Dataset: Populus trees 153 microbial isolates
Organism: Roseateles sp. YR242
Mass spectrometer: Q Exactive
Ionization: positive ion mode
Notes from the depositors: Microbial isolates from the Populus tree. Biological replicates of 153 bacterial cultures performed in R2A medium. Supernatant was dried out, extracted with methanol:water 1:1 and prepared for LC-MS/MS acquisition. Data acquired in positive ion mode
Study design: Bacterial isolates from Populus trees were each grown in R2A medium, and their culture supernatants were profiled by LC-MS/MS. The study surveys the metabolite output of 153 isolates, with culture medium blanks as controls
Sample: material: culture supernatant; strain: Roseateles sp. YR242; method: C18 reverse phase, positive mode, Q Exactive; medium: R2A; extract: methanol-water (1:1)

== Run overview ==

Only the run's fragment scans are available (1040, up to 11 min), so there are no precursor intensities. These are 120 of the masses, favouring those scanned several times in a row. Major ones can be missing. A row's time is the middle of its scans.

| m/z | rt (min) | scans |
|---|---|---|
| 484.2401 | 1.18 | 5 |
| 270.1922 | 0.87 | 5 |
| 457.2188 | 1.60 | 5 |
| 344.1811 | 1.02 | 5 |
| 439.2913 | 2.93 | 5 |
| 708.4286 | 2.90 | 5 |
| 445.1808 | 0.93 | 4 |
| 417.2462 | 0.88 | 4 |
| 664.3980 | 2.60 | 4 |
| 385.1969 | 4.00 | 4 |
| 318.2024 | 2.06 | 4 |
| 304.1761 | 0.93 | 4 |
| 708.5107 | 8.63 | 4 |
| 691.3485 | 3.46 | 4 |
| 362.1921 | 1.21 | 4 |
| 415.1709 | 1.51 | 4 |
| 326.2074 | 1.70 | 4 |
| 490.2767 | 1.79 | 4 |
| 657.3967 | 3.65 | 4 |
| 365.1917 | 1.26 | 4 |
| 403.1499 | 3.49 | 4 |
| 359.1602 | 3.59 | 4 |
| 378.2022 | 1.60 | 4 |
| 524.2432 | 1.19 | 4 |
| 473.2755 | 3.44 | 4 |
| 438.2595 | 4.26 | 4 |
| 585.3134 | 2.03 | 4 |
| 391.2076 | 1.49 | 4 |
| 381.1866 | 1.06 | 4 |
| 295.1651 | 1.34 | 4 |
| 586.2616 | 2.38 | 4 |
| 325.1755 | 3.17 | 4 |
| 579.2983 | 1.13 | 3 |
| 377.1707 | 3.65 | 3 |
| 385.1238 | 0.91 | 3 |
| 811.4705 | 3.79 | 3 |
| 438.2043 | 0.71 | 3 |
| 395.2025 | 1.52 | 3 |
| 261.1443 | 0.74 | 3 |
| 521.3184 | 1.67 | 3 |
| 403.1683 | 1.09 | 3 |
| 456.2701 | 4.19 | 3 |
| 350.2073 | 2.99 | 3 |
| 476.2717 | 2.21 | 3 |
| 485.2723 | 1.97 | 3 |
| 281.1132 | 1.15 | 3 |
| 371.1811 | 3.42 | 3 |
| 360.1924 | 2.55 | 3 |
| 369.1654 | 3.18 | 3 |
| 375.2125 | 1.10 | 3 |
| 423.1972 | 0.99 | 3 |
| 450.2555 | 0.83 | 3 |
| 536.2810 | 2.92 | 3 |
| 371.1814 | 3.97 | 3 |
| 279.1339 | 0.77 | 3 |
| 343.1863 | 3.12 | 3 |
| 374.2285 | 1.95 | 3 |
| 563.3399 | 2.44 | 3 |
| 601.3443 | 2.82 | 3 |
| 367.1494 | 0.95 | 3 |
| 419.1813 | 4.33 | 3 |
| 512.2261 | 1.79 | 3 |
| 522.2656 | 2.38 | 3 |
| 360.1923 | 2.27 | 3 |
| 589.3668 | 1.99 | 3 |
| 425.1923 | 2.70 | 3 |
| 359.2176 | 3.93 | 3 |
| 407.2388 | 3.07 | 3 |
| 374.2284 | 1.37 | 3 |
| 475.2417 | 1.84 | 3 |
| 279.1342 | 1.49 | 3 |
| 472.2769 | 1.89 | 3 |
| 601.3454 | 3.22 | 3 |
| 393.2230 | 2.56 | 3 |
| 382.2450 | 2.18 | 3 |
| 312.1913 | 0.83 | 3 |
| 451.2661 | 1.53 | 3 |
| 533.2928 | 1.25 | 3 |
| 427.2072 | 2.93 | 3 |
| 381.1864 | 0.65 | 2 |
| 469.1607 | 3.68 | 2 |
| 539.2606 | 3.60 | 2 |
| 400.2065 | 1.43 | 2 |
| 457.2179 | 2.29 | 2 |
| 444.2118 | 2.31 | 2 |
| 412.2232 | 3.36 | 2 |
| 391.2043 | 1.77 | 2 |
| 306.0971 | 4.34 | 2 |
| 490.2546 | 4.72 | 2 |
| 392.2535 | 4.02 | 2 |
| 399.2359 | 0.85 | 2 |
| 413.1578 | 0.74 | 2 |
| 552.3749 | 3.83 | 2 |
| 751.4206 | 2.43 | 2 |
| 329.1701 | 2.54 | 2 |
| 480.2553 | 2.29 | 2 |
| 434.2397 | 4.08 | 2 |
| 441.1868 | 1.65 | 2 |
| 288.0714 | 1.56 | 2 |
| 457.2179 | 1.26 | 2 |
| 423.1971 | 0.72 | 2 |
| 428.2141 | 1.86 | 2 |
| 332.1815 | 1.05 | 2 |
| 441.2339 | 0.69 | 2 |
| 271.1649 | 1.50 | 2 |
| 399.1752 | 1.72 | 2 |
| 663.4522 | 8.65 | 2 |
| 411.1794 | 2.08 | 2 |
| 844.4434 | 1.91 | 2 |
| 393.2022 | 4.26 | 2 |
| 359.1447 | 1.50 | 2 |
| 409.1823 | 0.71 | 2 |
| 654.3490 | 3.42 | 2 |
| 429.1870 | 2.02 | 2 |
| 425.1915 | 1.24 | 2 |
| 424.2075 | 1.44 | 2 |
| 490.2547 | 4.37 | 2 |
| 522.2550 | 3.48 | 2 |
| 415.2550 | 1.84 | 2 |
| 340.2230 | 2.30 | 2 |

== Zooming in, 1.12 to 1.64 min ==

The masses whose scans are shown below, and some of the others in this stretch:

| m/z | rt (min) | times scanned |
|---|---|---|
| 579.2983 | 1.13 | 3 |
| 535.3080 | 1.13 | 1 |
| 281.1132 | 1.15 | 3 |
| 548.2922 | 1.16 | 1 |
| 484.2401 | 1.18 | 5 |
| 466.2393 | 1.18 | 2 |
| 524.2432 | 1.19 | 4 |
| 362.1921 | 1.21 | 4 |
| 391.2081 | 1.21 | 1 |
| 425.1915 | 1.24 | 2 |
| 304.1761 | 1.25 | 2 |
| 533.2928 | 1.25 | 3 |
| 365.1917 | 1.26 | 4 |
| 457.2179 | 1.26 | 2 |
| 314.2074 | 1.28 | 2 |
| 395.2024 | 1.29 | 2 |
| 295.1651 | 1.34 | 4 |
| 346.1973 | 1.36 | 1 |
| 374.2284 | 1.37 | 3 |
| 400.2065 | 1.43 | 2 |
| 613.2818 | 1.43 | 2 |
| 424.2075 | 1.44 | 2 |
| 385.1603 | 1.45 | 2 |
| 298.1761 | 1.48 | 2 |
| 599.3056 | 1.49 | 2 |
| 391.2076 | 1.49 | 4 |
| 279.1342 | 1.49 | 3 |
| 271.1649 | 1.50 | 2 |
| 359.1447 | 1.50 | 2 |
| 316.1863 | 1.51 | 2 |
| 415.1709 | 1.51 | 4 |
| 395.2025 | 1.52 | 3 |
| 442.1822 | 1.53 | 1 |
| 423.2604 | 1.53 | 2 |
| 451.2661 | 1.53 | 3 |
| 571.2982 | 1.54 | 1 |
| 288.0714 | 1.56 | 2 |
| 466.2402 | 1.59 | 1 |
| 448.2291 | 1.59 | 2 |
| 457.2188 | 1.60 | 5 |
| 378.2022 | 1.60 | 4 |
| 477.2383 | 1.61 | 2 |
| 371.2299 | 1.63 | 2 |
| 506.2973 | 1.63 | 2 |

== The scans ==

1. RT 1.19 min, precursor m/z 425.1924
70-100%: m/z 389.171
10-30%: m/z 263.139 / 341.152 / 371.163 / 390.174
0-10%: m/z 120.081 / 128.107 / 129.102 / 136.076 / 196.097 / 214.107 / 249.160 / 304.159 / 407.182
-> Ion C20H29N2O8+, likely [M+H]+ of C20H28N2O8; structure open. (p = 0.94). Class: Carboxylic acids and derivatives.
Assigned peaks:
- 128.107 = C7H14NO+
- 136.076 = C8H10NO+
- 214.107 = C10H16NO4+
- 249.160 = C14H21N2O2+ (loss of C6H8O6)
- 263.139 = C14H19N2O3+ (loss of C6H10O5)
- 389.171 = C20H25N2O6+ (loss of 2 H2O)
- 407.182 = C20H27N2O7+ (loss of H2O)
Chance of each structure for C20H28N2O8 [M+H]+:
- 0.07 O=C(O)C(Cc1ccccc1)NC(=O)C1CCCN1CC(=O)C(O)C(O)C(O)CO (in silico)
- 0.06 O=C(O)C(Cc1ccccc1)NC(=O)C1CCCN1CC1(O)OC(CO)C(O)C1O (in silico)
- 0.87 none of these

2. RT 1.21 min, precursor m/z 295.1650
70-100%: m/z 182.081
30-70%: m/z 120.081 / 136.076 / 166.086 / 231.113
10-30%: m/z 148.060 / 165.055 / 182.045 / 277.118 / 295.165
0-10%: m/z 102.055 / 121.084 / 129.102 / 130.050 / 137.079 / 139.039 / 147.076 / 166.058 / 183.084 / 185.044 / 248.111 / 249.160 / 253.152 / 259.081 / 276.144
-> Ion C15H23N2O4+, likely [M+H]+ of C15H22N2O4; structure open. (p = 0.95). Class: Carboxylic acids and derivatives.
Assigned peaks:
- 102.055 = C4H8NO2+ (loss of C11H15NO2)
- 136.076 = C8H10NO+ (loss of C7H13NO3)
- 139.039 = C7H7O3+ (loss of C8H16N2O)
- 148.060 = C5H10NO4+ (loss of C10H13N)
- 165.055 = C9H9O3+ (loss of C6H14N2O)
- 166.086 = C9H12NO2+ (loss of C6H11NO2)
- 182.045 = C8H8NO4+ (loss of C7H15N)
- 182.081 = C9H12NO3+ (loss of C6H11NO)
- 231.113 = C13H15N2O2+
- 249.160 = C14H21N2O2+ (loss of CH2O2)
- 295.165 = precursor

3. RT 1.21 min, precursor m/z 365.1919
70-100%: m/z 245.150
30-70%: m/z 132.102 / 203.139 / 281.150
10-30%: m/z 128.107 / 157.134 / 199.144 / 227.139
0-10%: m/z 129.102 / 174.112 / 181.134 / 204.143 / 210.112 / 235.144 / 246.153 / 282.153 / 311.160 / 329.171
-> Ion C15H29N2O8+, likely [M+H]+ of C15H28N2O8; structure open. (p = 0.90).
Assigned peaks:
- 128.107 = C7H14NO+
- 132.102 = C6H14NO2+
- 157.134 = C8H17N2O+
- 174.112 = C8H16NO3+ (loss of C7H13NO5)
- 181.134 = C10H17N2O+ (loss of C5H12O7)
- 199.144 = C10H19N2O2+ (loss of C5H10O6)
- 203.139 = C9H19N2O3+ (loss of C6H10O5)
- 227.139 = C11H19N2O3+ (loss of C4H10O5)
- 235.144 = C13H19N2O2+
- 245.150 = C11H21N2O4+ (loss of C4H8O4)
- 281.150 = C14H21N2O4+
- 311.160 = C15H23N2O5+ (loss of 3 H2O)
- 329.171 = C15H25N2O6+ (loss of 2 H2O)

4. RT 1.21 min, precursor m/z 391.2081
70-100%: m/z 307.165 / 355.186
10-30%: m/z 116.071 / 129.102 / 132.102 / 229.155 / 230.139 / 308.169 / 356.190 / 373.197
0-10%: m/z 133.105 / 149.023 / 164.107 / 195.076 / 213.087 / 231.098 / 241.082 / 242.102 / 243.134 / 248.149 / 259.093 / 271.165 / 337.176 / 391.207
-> Best ion formula, uncertain: C17H31N2O8+. (p = 0.76).
Assigned peaks:
- 116.071 = C5H10NO2+
- 132.102 = C6H14NO2+
- 149.023 = C8H5O3+
- 195.076 = C9H11N2O3+
- 213.087 = C9H13N2O4+ (loss of C8H18O4)
- 229.155 = C11H21N2O3+ (loss of C6H10O5)
- 230.139 = C11H20NO4+ (loss of C6H11NO4)
- 231.098 = C9H15N2O5+ (loss of C8H16O3)
- 243.134 = C11H19N2O4+ (loss of C6H12O4)
- 271.165 = C13H23N2O4+ (loss of C4H8O4)
- 307.165 = C16H23N2O4+
- 337.176 = C17H25N2O5+ (loss of 3 H2O)
- 355.186 = C17H27N2O6+ (loss of 2 H2O)
- 373.197 = C17H29N2O7+ (loss of H2O)
- 391.207 = precursor

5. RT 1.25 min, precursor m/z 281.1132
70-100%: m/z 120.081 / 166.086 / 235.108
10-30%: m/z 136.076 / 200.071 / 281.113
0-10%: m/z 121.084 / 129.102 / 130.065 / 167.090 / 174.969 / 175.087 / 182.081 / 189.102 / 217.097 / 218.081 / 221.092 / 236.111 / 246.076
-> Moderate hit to Asp-Phe, NC(CC(=O)O)C(O)=NC(Cc1ccccc1)C(=O)O; C13H16N2O5 as [M+H]+. The formula is firmer than the structure. Class: Organic acids and derivatives > Carboxylic acids and derivatives.
Assigned peaks:
- 130.065 = C9H8N+ (loss of C4H9NO5)
- 166.086 = C9H12NO2+ (loss of C4H5NO3)
- 175.087 = C10H11N2O+ (loss of C3H6O4)
- 189.102 = C11H13N2O+ (loss of C2H4O4)
- 200.071 = C12H10NO2+
- 217.097 = C12H13N2O2+ (loss of CH2O2 + H2O)
- 218.081 = C12H12NO3+ (loss of CH5NO2)
- 221.092 = C11H13N2O3+ (loss of C2H4O2)
- 235.108 = C12H15N2O3+ (loss of CH2O2)
- 246.076 = C13H12NO4+ (loss of H2O + NH3)
- 281.113 = precursor

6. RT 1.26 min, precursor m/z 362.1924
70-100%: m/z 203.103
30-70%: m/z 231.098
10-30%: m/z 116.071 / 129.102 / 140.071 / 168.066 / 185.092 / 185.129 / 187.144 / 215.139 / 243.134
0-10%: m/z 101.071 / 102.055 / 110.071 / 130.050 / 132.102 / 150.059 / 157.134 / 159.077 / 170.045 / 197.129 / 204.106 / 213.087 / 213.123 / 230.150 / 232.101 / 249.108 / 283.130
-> Ion C15H28N3O7+, likely [M+H]+ of C15H27N3O7; structure open. (p = 0.97).
Assigned peaks:
- 102.055 = C4H8NO2+
- 116.071 = C5H10NO2+
- 132.102 = C6H14NO2+
- 140.071 = C7H10NO2+
- 159.077 = C6H11N2O3+
- 168.066 = C8H10NO3+ (loss of C7H18N2O4)
- 170.045 = C7H8NO4+ (loss of C8H20N2O3)
- 185.092 = C8H13N2O3+ (loss of C7H15NO4)
- 185.129 = C9H17N2O2+ (loss of C6H11NO5)
- 187.144 = C9H19N2O2+ (loss of C6H9NO5)
- 203.103 = C8H15N2O4+ (loss of C7H13NO3)
- 213.087 = C9H13N2O4+ (loss of C6H15NO3)
- 213.123 = C10H17N2O3+ (loss of C5H11NO4)
- 215.139 = C10H19N2O3+ (loss of C5H9NO4)
- 231.098 = C9H15N2O5+ (loss of C6H13NO2)
- 243.134 = C11H19N2O4+ (loss of C4H9NO3)

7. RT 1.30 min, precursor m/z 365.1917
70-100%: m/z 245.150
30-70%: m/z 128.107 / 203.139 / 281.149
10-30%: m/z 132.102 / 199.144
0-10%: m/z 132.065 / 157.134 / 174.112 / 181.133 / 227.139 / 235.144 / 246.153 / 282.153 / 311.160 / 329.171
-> Ion C15H29N2O8+, likely [M+H]+ of C15H28N2O8; structure open. (p = 0.90).
Assigned peaks:
- 128.107 = C7H14NO+
- 132.102 = C6H14NO2+
- 157.134 = C8H17N2O+
- 181.133 = C10H17N2O+ (loss of C5H12O7)
- 199.144 = C10H19N2O2+ (loss of C5H10O6)
- 203.139 = C9H19N2O3+ (loss of C6H10O5)
- 227.139 = C11H19N2O3+ (loss of C4H10O5)
- 245.150 = C11H21N2O4+ (loss of C4H8O4)
- 281.149 = C14H21N2O4+
- 311.160 = C15H23N2O5+ (loss of 3 H2O)
- 329.171 = C15H25N2O6+ (loss of 2 H2O)

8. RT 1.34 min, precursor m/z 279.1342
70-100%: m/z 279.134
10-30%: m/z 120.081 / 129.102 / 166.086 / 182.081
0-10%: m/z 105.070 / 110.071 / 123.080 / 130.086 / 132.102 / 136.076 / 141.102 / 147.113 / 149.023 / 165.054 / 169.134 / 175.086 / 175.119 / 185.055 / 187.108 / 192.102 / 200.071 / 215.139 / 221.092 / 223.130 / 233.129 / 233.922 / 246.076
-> Ion C14H19N2O4+, likely [M+H]+ of C14H18N2O4; structure open. (p = 0.90). Class: Carboxylic acids and derivatives.
Assigned peaks:
- 105.070 = C8H9+ (loss of C6H10N2O4)
- 123.080 = C8H11O+ (loss of C6H8N2O3)
- 130.086 = C6H12NO2+ (loss of C8H7NO2)
- 132.102 = C6H14NO2+ (loss of C8H5NO2)
- 136.076 = C8H10NO+ (loss of C6H9NO3)
- 141.102 = C7H13N2O+ (loss of C7H6O3)
- 147.113 = C6H15N2O2+ (loss of C8H4O2)
- 149.023 = C8H5O3+ (loss of C6H14N2O)
- 165.054 = C9H9O3+ (loss of C5H10N2O)
- 166.086 = C9H12NO2+ (loss of C5H7NO2)
- 175.086 = C10H11N2O+ (loss of C4H8O3)
- 182.081 = C9H12NO3+ (loss of C5H7NO)
- 185.055 = C7H9N2O4+ (loss of C7H10)
- 187.108 = C8H15N2O3+ (loss of C6H4O)
- 192.102 = C11H14NO2+ (loss of C3H5NO2)
- 200.071 = C12H10NO2+
- 221.092 = C11H13N2O3+ (loss of C3H6O)
- 233.129 = C13H17N2O2+ (loss of CH2O2)
- 279.134 = precursor

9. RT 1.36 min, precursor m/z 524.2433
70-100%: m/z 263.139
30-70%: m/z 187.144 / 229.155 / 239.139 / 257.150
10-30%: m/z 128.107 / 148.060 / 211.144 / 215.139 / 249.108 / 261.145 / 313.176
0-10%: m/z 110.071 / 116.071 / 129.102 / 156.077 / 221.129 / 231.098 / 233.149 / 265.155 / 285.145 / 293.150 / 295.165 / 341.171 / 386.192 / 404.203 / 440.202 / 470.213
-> Ion C21H38N3O12+, likely [M+H]+ of C21H37N3O12; structure open. (p = 0.92).
Assigned peaks:
- 110.071 = C5H8N3+
- 128.107 = C7H14NO+
- 148.060 = C5H10NO4+
- 156.077 = C6H10N3O2+
- 187.144 = C9H19N2O2+
- 211.144 = C11H19N2O2+
- 215.139 = C10H19N2O3+
- 221.129 = C12H17N2O2+
- 229.155 = C11H21N2O3+
- 231.098 = C9H15N2O5+
- 233.149 = C10H21N2O4+
- 239.139 = C12H19N2O3+
- 249.108 = C9H17N2O6+
- 257.150 = C12H21N2O4+
- 261.145 = C11H21N2O5+
- 263.139 = C14H19N2O3+
- 265.155 = C14H21N2O3+
- 285.145 = C13H21N2O5+
- 295.165 = C15H23N2O4+
- 313.176 = C15H25N2O5+
- 341.171 = C16H25N2O6+ (loss of C5H13NO6)
- 386.192 = C17H28N3O7+ (loss of C4H10O5)
- 404.203 = C17H30N3O8+ (loss of C4H8O4)
- 440.202 = C20H30N3O8+

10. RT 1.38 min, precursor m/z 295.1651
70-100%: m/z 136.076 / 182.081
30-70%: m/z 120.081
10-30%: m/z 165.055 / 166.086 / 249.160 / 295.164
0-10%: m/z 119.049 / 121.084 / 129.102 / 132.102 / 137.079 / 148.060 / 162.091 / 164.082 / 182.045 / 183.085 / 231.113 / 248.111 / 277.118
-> Ion C15H23N2O4+, likely [M+H]+ of C15H22N2O4; structure open. (p = 0.95). Class: Carboxylic acids and derivatives.
Assigned peaks:
- 136.076 = C8H10NO+ (loss of C7H13NO3)
- 148.060 = C5H10NO4+ (loss of C10H13N)
- 162.091 = C10H12NO+ (loss of C5H11NO3)
- 165.055 = C9H9O3+ (loss of C6H14N2O)
- 166.086 = C9H12NO2+ (loss of C6H11NO2)
- 182.045 = C8H8NO4+ (loss of C7H15N)
- 182.081 = C9H12NO3+ (loss of C6H11NO)
- 231.113 = C13H15N2O2+
- 249.160 = C14H21N2O2+ (loss of CH2O2)
- 295.164 = precursor
Chance of each structure for C15H22N2O4 [M+H]+:
- 0.08 H-Leu-Tyr-OH, CC(C)CC(N)C(=O)NC(Cc1ccc(O)cc1)C(=O)O
- 0.07 Ile-Tyr, CCC(C)C(N)C(=O)NC(Cc1ccc(O)cc1)C(=O)O
- 0.05 2-(6-aminohexanoylamino)-3-(4-hydroxyphenyl)propanoic acid, NCCCCCC(=O)NC(Cc1ccc(O)cc1)C(=O)O
- 0.80 none of these

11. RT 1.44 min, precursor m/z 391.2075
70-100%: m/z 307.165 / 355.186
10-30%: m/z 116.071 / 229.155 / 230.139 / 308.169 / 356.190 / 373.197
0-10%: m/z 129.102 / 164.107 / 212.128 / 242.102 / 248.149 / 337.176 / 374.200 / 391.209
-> Best ion formula, uncertain: C17H31N2O8+. (p = 0.76).
Assigned peaks:
- 116.071 = C5H10NO2+
- 229.155 = C11H21N2O3+ (loss of C6H10O5)
- 230.139 = C11H20NO4+ (loss of C6H11NO4)
- 307.165 = C16H23N2O4+
- 337.176 = C17H25N2O5+ (loss of 3 H2O)
- 355.186 = C17H27N2O6+ (loss of 2 H2O)
- 373.197 = C17H29N2O7+ (loss of H2O)
- 391.209 = precursor

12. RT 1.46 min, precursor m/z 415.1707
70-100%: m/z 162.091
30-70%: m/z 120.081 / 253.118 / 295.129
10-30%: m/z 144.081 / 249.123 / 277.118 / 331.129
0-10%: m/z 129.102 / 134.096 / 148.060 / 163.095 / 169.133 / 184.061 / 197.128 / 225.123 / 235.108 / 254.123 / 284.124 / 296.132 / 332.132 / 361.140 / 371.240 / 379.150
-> Ion C18H27N2O9+, likely [M+H]+ of C18H26N2O9; structure open. (p = 0.89).
Assigned peaks:
- 144.081 = C10H10N+
- 148.060 = C5H10NO4+
- 162.091 = C10H12NO+
- 169.133 = C9H17N2O+
- 184.061 = C8H10NO4+
- 197.128 = C10H17N2O2+
- 249.123 = C13H17N2O3+ (loss of C5H10O6)
- 253.118 = C12H17N2O4+ (loss of C6H10O5)
- 277.118 = C14H17N2O4+ (loss of C4H10O5)
- 295.129 = C14H19N2O5+ (loss of C4H8O4)
- 331.129 = C17H19N2O5+
- 379.150 = C18H23N2O7+ (loss of 2 H2O)

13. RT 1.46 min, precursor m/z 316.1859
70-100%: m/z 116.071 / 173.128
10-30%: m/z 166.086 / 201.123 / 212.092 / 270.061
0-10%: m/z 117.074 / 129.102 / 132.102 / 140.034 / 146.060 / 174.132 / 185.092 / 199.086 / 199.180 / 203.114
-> [M+H]+ of C14H25N3O5; a weak lead is Leu-Ser-Pro, CC(C)CC(N)C(=O)NC(CO)C(=O)N1CCCC1C(=O)O or something close to it. (p = 0.51).
Assigned peaks:
- 116.071 = C5H10NO2+
- 140.034 = C6H6NO3+ (loss of C8H20N2O2)
- 166.086 = C9H12NO2+ (loss of C5H14N2O3)
- 173.128 = C8H17N2O2+ (loss of C6H9NO3)
- 199.086 = C12H11N2O+
- 199.180 = C11H23N2O+ (loss of C3H3NO4)
- 201.123 = C9H17N2O3+ (loss of C5H9NO2)
- 212.092 = C10H14NO4+ (loss of C4H12N2O)

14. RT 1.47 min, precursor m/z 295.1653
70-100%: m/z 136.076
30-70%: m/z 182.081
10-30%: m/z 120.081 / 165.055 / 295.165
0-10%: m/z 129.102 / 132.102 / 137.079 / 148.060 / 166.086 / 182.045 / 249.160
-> Ion C15H23N2O4+, likely [M+H]+ of C15H22N2O4; structure open. (p = 0.95).
Assigned peaks:
- 136.076 = C8H10NO+ (loss of C7H13NO3)
- 165.055 = C9H9O3+ (loss of C6H14N2O)
- 166.086 = C9H12NO2+ (loss of C6H11NO2)
- 182.081 = C9H12NO3+ (loss of C6H11NO)
- 249.160 = C14H21N2O2+ (loss of CH2O2)
- 295.165 = precursor
Chance of each structure for C15H22N2O4 [M+H]+:
- 0.08 H-Leu-Tyr-OH, CC(C)CC(N)C(=O)NC(Cc1ccc(O)cc1)C(=O)O
- 0.07 Ile-Tyr, CCC(C)C(N)C(=O)NC(Cc1ccc(O)cc1)C(=O)O
- 0.05 2-(6-aminohexanoylamino)-3-(4-hydroxyphenyl)propanoic acid, NCCCCCC(=O)NC(Cc1ccc(O)cc1)C(=O)O
- 0.80 none of these

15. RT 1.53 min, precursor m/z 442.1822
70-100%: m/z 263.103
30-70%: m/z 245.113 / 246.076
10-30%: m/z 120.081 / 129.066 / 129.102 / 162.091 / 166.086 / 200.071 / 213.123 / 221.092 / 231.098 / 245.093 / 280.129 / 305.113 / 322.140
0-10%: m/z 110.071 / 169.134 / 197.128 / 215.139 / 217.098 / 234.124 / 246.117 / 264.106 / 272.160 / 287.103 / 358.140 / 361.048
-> Best ion formula, uncertain: C19H28N3O9+. (p = 0.56).
Assigned peaks:
- 110.071 = C5H8N3+
- 129.066 = C5H9N2O2+
- 162.091 = C10H12NO+
- 166.086 = C9H12NO2+
- 169.134 = C9H17N2O+
- 197.128 = C10H17N2O2+
- 200.071 = C12H10NO2+
- 213.123 = C10H17N2O3+
- 215.139 = C10H19N2O3+
- 217.098 = C12H13N2O2+
- 221.092 = C11H13N2O3+
- 231.098 = C9H15N2O5+
- 234.124 = C12H16N3O2+
- 245.093 = C13H13N2O3+ (loss of C6H15NO6)
- 245.113 = C10H17N2O5+ (loss of C9H11NO4)
- 246.076 = C13H12NO4+ (loss of C6H16N2O5)
- 263.103 = C13H15N2O4+ (loss of C6H13NO5)
- 272.160 = C12H22N3O4+ (loss of C7H6O5)
- 280.129 = C13H18N3O4+ (loss of C6H10O5)
- 305.113 = C15H17N2O5+ (loss of C4H11NO4)
- 322.140 = C15H20N3O5+ (loss of C4H8O4)
- 358.140 = C18H20N3O5+

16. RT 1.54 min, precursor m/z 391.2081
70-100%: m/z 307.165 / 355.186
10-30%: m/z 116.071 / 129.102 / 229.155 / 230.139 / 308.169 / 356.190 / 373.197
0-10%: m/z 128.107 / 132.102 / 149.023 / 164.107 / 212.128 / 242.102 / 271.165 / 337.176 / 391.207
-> Best ion formula, uncertain: C17H31N2O8+. (p = 0.76).
Assigned peaks:
- 116.071 = C5H10NO2+
- 149.023 = C8H5O3+
- 229.155 = C11H21N2O3+ (loss of C6H10O5)
- 230.139 = C11H20NO4+ (loss of C6H11NO4)
- 271.165 = C13H23N2O4+ (loss of C4H8O4)
- 307.165 = C16H23N2O4+
- 337.176 = C17H25N2O5+ (loss of 3 H2O)
- 355.186 = C17H27N2O6+ (loss of 2 H2O)
- 373.197 = C17H29N2O7+ (loss of H2O)
- 391.207 = precursor

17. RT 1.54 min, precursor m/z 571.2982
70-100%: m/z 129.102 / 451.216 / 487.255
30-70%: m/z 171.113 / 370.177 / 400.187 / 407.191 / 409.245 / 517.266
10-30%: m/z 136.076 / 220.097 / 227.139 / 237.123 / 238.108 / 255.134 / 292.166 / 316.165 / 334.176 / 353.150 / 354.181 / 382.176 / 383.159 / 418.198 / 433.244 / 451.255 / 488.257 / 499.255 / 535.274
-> Best ion formula, uncertain: C26H43N4O10+. (p = 0.55).
Assigned peaks:
- 136.076 = C8H10NO+
- 171.113 = C8H15N2O2+
- 220.097 = C12H14NO3+
- 227.139 = C11H19N2O3+
- 237.123 = C12H17N2O3+
- 238.108 = C12H16NO4+
- 255.134 = C12H19N2O4+
- 292.166 = C15H22N3O3+
- 316.165 = C17H22N3O3+
- 334.176 = C17H24N3O4+
- 383.159 = C18H25NO8+•
- 407.191 = C18H31O10+ (loss of C8H12N4)
- 409.245 = C20H33N4O5+ (loss of C6H10O5)
- 418.198 = C23H30O7+•
- 451.216 = C18H33N3O10+•
- 517.266 = C26H37N4O7+ (loss of 3 H2O)

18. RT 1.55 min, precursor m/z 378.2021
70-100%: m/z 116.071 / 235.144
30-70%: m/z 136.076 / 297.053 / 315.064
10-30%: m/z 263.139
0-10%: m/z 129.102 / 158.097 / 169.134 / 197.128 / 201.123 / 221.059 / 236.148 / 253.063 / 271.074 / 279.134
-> Ion C19H28N3O5+, likely [M+H]+ of C19H27N3O5; structure open. (p = 0.99). Class: Carboxylic acids and derivatives.
Assigned peaks:
- 116.071 = C5H10NO2+
- 136.076 = C8H10NO+
- 158.097 = C11H12N+
- 169.134 = C9H17N2O+
- 197.128 = C10H17N2O2+ (loss of C9H11NO3)
- 235.144 = C13H19N2O2+ (loss of C6H9NO3)
- 263.139 = C14H19N2O3+ (loss of C5H9NO2)
Chance of each structure for C19H27N3O5 [M+H]+:
- 0.47 Tyr-Val-Pro, CC(C)C(NC(=O)C(N)Cc1ccc(O)cc1)C(=O)N1CCCC1C(=O)O
- 0.12 Val-Tyr-Pro, CC(C)C(N)C(=O)NC(Cc1ccc(O)cc1)C(=O)N1CCCC1C(=O)O
- 0.41 none of these

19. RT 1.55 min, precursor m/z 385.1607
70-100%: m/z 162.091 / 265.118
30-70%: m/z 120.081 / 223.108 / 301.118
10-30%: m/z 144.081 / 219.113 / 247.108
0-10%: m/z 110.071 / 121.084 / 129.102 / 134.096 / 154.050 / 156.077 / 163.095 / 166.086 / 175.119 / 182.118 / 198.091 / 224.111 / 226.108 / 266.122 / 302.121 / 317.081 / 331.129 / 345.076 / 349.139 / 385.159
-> Ion C17H25N2O8+, likely [M+H]+ of C17H24N2O8; structure open. (p = 0.94).
Assigned peaks:
- 134.096 = C9H12N+
- 144.081 = C10H10N+
- 154.050 = C7H8NO3+
- 162.091 = C10H12NO+
- 166.086 = C9H12NO2+
- 182.118 = C10H16NO2+
- 219.113 = C12H15N2O2+ (loss of C5H10O6)
- 223.108 = C11H15N2O3+ (loss of C6H10O5)
- 226.108 = C11H16NO4+ (loss of C6H9NO4)
- 247.108 = C13H15N2O3+ (loss of C4H10O5)
- 265.118 = C13H17N2O4+ (loss of C4H8O4)
- 301.118 = C16H17N2O4+
- 331.129 = C17H19N2O5+ (loss of 3 H2O)
- 349.139 = C17H21N2O6+ (loss of 2 H2O)
- 385.159 = precursor

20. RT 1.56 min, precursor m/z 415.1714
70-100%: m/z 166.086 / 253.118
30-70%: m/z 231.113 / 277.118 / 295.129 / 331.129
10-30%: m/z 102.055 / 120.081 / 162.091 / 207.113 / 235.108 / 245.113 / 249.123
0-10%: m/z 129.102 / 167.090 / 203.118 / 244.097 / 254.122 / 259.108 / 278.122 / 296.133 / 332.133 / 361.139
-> Ion C18H27N2O9+, likely [M+H]+ of C18H26N2O9; structure open. (p = 0.98). Class: Carboxylic acids and derivatives.
Assigned peaks:
- 102.055 = C4H8NO2+
- 162.091 = C10H12NO+
- 166.086 = C9H12NO2+
- 207.113 = C11H15N2O2+
- 231.113 = C13H15N2O2+ (loss of C5H12O7)
- 235.108 = C12H15N2O3+ (loss of C6H12O6)
- 245.113 = C10H17N2O5+ (loss of C8H10O4)
- 249.123 = C13H17N2O3+ (loss of C5H10O6)
- 253.118 = C12H17N2O4+ (loss of C6H10O5)
- 277.118 = C14H17N2O4+ (loss of C4H10O5)
- 295.129 = C14H19N2O5+ (loss of C4H8O4)
- 331.129 = C17H19N2O5+
- 361.139 = C18H21N2O6+ (loss of 3 H2O)

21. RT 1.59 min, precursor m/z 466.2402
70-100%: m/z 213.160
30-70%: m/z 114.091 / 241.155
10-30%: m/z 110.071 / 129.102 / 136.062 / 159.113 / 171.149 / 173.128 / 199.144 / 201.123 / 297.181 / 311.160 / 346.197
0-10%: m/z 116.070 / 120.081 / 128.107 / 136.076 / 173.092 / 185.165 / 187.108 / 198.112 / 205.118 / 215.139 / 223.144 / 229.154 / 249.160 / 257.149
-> Best ion formula, uncertain: C19H36N3O10+. This ion alone may not settle the call. (p = 0.67).
Assigned peaks:
- 110.071 = C5H8N3+
- 114.091 = C6H12NO+
- 116.070 = C5H10NO2+
- 128.107 = C7H14NO+
- 136.076 = C8H10NO+
- 159.113 = C7H15N2O2+
- 171.149 = C9H19N2O+
- 173.092 = C7H13N2O3+
- 173.128 = C8H17N2O2+
- 185.165 = C10H21N2O+
- 187.108 = C8H15N2O3+
- 198.112 = C10H16NO3+
- 199.144 = C10H19N2O2+
- 201.123 = C9H17N2O3+
- 205.118 = C8H17N2O4+
- 213.160 = C11H21N2O2+
- 215.139 = C10H19N2O3+
- 223.144 = C12H19N2O2+
- 229.154 = C11H21N2O3+
- 241.155 = C12H21N2O3+
- 249.160 = C14H21N2O2+
- 257.149 = C12H21N2O4+
- 297.181 = C15H25N2O4+ (loss of C4H11NO6)
- 346.197 = C15H28N3O6+ (loss of C4H8O4)

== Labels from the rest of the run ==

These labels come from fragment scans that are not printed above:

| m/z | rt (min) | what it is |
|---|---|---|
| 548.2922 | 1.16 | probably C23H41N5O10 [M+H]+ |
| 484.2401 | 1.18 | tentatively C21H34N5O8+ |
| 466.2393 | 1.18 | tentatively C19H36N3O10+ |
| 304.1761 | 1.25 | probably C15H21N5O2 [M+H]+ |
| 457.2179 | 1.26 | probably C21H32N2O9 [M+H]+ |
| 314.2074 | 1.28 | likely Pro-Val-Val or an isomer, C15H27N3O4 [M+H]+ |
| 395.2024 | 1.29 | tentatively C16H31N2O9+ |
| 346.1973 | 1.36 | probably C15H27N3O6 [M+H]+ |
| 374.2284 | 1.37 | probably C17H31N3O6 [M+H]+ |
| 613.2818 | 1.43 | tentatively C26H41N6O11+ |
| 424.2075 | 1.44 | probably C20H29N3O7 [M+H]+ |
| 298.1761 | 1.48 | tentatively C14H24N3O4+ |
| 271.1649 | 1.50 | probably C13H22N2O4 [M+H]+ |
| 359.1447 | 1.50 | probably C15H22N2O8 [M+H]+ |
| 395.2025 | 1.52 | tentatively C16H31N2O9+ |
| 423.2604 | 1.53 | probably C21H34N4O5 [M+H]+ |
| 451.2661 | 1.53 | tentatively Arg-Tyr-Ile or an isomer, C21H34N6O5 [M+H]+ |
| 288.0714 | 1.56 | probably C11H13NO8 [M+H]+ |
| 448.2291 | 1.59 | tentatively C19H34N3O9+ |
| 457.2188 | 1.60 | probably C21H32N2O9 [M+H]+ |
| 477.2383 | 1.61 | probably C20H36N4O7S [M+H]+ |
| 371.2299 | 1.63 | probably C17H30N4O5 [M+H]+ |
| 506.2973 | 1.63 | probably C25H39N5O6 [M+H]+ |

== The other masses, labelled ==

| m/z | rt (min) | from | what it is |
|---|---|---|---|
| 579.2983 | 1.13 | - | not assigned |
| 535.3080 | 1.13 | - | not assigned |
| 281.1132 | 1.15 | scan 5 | tentatively Asp-Phe or an isomer, C13H16N2O5 [M+H]+ |
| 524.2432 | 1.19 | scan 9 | probably C21H37N3O12 [M+H]+ |
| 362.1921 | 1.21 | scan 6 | probably C15H27N3O7 [M+H]+ |
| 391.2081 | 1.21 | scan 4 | tentatively C17H31N2O8+ |
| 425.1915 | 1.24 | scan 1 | probably C20H28N2O8 [M+H]+ |
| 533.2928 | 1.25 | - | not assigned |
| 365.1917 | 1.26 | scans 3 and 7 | probably C15H28N2O8 [M+H]+ |
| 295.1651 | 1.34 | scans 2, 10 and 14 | probably C15H22N2O4 [M+H]+ |
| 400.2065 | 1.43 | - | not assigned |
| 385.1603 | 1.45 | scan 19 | probably C17H24N2O8 [M+H]+ |
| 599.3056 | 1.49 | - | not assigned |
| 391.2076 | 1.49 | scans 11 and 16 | tentatively C17H31N2O8+ |
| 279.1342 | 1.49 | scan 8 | probably C14H18N2O4 [M+H]+ |
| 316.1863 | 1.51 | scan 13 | tentatively Leu-Ser-Pro or an isomer, C14H25N3O5 [M+H]+ |
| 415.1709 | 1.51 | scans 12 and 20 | probably C18H26N2O9 [M+H]+ |
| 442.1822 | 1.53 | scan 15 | tentatively C19H28N3O9+ |
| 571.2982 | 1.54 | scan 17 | tentatively C26H43N4O10+ |
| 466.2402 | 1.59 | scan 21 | tentatively C19H36N3O10+ |
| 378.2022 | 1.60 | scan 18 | probably C19H27N3O5 [M+H]+ |